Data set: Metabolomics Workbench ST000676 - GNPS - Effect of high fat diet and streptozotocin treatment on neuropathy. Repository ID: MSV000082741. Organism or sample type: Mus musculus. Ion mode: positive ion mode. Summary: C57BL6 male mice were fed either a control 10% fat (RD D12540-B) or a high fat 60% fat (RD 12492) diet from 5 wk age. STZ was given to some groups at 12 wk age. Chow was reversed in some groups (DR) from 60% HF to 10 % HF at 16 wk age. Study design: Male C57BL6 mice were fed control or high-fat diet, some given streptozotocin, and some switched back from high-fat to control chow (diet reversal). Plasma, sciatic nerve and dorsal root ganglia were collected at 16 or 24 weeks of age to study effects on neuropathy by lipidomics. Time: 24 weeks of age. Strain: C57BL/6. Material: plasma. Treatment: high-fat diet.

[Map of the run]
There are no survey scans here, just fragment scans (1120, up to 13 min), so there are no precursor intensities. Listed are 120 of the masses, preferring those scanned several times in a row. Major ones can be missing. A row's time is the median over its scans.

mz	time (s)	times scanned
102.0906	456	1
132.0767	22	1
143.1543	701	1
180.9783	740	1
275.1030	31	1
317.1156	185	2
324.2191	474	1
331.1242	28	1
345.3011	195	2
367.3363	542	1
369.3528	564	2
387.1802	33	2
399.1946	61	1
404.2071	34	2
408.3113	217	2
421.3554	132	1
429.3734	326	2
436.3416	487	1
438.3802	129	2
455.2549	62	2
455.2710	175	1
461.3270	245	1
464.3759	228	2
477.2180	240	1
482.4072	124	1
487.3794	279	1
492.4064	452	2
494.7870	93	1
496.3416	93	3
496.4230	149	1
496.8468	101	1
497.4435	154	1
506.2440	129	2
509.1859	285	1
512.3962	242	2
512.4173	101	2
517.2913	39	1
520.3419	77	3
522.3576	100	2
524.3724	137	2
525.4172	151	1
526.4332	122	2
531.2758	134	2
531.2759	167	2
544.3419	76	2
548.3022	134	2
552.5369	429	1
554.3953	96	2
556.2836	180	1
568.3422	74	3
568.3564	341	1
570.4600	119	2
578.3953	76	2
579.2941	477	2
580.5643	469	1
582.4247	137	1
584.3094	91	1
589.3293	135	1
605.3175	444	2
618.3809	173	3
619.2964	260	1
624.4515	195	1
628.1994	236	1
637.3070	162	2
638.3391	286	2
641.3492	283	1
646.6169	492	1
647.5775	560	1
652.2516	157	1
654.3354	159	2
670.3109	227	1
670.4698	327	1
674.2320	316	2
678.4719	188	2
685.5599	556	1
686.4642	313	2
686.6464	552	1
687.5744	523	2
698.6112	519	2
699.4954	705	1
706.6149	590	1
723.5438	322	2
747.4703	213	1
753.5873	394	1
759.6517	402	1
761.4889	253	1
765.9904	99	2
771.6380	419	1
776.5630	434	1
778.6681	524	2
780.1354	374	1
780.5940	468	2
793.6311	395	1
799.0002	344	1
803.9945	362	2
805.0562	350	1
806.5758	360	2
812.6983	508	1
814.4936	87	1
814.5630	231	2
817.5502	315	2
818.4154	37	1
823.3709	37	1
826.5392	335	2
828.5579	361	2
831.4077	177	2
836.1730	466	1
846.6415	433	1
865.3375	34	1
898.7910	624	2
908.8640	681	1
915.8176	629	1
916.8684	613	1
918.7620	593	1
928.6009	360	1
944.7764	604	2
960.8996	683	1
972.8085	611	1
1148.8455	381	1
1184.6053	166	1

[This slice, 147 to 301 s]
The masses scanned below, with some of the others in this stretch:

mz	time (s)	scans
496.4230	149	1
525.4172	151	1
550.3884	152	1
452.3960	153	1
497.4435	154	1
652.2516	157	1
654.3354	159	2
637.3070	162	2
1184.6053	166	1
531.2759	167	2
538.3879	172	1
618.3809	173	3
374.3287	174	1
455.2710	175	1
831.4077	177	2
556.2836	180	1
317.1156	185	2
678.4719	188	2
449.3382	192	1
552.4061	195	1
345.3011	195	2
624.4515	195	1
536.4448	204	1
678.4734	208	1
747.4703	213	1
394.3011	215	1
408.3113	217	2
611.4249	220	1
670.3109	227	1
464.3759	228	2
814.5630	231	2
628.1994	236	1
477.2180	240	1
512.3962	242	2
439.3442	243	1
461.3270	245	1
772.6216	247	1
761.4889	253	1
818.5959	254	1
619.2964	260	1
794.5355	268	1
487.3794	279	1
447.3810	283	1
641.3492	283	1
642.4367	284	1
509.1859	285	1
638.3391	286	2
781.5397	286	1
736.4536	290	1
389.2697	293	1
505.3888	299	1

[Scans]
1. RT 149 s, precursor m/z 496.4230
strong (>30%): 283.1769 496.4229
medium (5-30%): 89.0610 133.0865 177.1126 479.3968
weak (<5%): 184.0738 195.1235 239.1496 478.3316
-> Likely formula C26H54O7 ([M+NH4]+, ion C26H58NO7+).

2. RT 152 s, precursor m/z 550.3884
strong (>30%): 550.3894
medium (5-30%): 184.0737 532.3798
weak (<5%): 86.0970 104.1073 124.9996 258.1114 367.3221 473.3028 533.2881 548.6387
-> LPC 20:1, C28H56NO7P, [M+H]+; lysophosphatidylcholine by its class-specific fragments. Double-bond position and branching are not determined.

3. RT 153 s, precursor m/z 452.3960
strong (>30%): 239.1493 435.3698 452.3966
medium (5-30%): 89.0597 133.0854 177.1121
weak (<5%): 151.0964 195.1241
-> Likely formula C24H50O6 ([M+NH4]+, ion C24H54NO6+).
Chance of each structure for C24H50O6 [M+NH4]+: CCCCCCCCCCCCCCOCCOCCOCCOCCOCCO (0.43); CCCCCCCCCCCCC(C)OCCOCCOCCOCCOCCO (in silico) (0.05); not listed (0.52)

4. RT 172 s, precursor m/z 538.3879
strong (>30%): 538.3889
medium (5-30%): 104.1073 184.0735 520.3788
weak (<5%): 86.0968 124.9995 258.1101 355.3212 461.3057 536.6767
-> Level 3: LPC 19:0 | C27H56NO7P | [M+H]+.

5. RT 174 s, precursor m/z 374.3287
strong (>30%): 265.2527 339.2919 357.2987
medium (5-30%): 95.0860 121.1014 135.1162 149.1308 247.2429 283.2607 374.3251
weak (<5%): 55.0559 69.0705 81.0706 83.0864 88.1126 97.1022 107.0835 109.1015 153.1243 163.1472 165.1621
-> [M+NH4]+ of MG 18:1, C21H40O4.

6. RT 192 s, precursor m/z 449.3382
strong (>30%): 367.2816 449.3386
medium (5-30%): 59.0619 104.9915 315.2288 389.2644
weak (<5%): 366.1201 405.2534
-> The ion is C26H45N2O4+. Another ion of the same compound would help confirm this.

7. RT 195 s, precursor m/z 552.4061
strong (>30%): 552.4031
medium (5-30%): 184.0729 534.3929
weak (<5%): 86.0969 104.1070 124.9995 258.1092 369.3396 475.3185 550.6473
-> Fragments are those of a lysophosphatidylcholine. Mass fits LPC 20:0, C28H58NO7P, as [M+H]+. Branching and the place of the chain on the backbone are not determined.

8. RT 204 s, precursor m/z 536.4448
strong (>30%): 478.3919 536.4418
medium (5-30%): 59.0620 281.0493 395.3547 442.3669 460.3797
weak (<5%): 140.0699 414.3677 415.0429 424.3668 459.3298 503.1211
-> Ranked ion formulas (unconfirmed): C31H58N3O4+ 0.10. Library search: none.

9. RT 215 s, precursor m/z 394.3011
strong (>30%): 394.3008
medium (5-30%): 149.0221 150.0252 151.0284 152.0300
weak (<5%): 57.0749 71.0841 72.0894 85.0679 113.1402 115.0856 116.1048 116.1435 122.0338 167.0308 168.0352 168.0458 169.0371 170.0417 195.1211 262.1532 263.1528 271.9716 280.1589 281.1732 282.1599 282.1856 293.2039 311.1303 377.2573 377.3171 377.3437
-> Small ions: 116.1435 C7H18N+, 71.0841 C5H11+. No confident formula. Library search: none.

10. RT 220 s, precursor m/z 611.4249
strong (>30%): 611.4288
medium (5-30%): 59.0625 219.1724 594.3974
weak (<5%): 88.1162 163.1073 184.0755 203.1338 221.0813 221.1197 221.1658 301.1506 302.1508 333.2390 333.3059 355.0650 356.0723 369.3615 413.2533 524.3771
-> Mass differences fit NH3 to 594.3974. Ranked ion formulas (unconfirmed): C33H59N2O8+ 0.14. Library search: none.

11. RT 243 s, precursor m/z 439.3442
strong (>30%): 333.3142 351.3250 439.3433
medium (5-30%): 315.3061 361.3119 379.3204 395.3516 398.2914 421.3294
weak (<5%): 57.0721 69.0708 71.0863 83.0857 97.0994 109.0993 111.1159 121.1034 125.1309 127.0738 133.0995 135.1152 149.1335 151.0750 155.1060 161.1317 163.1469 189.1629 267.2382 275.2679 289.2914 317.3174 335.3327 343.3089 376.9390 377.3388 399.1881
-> Likely formula C26H46O5 ([M+H]+, ion C26H47O5+).
Chance of each structure for C26H46O5 [M+H]+: CCCCCCCCCCCCCCCCCC=C1CC(CO)(COC(C)=O)OC1=O (0.46); not listed (0.54)

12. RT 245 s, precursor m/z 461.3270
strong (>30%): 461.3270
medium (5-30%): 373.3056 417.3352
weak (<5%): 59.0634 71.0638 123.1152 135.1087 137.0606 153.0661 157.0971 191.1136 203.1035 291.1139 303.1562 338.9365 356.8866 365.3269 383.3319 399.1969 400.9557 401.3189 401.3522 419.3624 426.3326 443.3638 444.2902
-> Appears at about the same time as scan 11, and together they fit one molecule, C26H46O5, as [M+H]+ there and [M+Na]+ here. That would make the ion C26H46NaO5+.

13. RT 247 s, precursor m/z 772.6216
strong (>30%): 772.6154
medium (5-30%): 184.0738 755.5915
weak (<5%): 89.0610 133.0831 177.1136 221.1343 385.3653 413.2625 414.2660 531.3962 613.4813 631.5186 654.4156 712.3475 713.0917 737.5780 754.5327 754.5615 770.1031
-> Lipid: PC O-36:2 (C44H86NO7P, [M+H]+). Sum composition; the individual chains are not resolved.

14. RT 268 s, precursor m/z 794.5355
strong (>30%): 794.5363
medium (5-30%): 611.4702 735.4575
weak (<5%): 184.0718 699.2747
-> Mass differences fit C3H9N to 735.4575. Likely the lipid PC 34:3;O (C42H78NO9P, [M+Na]+).

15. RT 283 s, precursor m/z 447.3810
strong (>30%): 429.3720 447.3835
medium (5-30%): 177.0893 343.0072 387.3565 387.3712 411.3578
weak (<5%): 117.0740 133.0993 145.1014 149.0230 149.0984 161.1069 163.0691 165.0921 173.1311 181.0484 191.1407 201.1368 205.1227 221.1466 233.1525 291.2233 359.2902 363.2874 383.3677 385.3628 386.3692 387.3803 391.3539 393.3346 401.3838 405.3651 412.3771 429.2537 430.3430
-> Mass differences fit 2 H2O to 411.3578, C2H4O2 to 387.3565. Best ion formula, uncertain: C27H52NaO3+. Another ion of the same compound would help confirm this.

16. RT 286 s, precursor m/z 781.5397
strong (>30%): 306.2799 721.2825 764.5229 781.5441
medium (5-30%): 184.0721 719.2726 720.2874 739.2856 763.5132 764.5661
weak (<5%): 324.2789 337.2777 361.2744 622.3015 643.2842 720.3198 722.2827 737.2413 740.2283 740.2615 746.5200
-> Best ion formula, uncertain: C44H78O9P+. Another ion of the same compound would help confirm this. Much of the strong signal is not assigned to this ion.

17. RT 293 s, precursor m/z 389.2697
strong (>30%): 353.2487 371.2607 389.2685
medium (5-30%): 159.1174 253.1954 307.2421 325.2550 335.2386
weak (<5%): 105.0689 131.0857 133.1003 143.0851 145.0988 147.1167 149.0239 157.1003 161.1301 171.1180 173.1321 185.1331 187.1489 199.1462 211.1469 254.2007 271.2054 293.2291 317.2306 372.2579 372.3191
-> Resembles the [M+H-H2O]+ spectrum of 12-Ketolithocholic acid (CC(CCC(=O)O)C1CCC2C3CCC4CC(O)CCC4(C)C3CC(=O)C12C, m/z 373.2737); the precursor differs by +O. That gives C24H37O4+. The scaffold is a hypothesis.

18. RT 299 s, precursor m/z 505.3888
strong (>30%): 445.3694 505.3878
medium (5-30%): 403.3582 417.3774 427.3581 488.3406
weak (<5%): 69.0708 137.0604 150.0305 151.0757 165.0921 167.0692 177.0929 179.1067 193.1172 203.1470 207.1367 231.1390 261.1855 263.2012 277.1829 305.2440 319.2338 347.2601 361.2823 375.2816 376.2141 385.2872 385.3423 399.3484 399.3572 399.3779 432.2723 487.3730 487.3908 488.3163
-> Best ion formula, uncertain: C31H53O5+. Another ion of the same compound would help confirm this.

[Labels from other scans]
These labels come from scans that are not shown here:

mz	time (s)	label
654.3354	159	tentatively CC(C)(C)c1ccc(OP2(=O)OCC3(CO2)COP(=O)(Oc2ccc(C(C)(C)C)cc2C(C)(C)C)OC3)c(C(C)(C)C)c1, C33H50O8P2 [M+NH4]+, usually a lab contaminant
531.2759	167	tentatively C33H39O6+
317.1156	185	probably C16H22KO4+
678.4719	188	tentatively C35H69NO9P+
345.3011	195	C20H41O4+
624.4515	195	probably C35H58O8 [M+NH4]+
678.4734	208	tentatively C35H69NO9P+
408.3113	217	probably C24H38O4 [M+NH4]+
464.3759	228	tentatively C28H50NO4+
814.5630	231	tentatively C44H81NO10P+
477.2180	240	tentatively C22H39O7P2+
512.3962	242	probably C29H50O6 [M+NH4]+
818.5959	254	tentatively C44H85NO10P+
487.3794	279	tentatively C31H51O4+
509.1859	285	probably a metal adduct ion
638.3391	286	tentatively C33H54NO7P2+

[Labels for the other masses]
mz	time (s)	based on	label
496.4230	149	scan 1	probably C26H54O7 [M+NH4]+, in a PEG-type series, so probably a contaminant
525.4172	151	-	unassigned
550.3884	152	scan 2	LPC 20:1, C28H56NO7P [M+H]+
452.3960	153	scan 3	probably C24H50O6 [M+NH4]+, in a PEG-type series, so probably a contaminant
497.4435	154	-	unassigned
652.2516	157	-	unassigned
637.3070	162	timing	probably [M+H]+ of the molecule that gives 654.3354 (C33H50O8P2), usually a lab contaminant
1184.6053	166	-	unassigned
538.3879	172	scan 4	LPC 19:0, C27H56NO7P [M+H]+
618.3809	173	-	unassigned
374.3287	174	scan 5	MG 18:1, C21H40O4 [M+NH4]+
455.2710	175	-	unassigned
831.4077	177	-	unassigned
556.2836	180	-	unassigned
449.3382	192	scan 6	probably C26H45N2O4+
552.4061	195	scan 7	LPC 20:0, C28H58NO7P [M+H]+
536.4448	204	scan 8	unassigned
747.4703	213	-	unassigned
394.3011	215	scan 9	unassigned
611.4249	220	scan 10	unassigned
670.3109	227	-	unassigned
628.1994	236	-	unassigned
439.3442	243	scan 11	probably C26H46O5 [M+H]+
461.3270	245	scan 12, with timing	probably [M+Na]+ of the molecule that gives 439.3442 (C26H46O5)
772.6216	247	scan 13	PC O-36:2, C44H86NO7P [M+H]+
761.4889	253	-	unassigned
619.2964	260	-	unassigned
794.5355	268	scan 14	likely PC 34:3;O, C42H78NO9P [M+Na]+
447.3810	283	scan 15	tentatively C27H52NaO3+
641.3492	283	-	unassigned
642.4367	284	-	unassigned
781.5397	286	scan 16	tentatively C44H78O9P+ (the spectrum may be mixed)
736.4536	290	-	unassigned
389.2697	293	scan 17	C24H37O4+
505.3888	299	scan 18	tentatively C31H53O5+

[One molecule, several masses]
- At 159 s, 2 masses probably come from one molecule, tentatively CC(C)(C)c1ccc(OP2(=O)OCC3(CO2)COP(=O)(Oc2ccc(C(C)(C)C)cc2C(C)(C)C)OC3)c(C(C)(C)C)c1 (C33H50O8P2), usually a lab contaminant: 654.3354 [M+NH4]+ and 637.3070 [M+H]+.
- At 243 s, 2 masses probably come from one molecule, C26H46O5: 439.3442 [M+H]+ and 461.3270 [M+Na]+.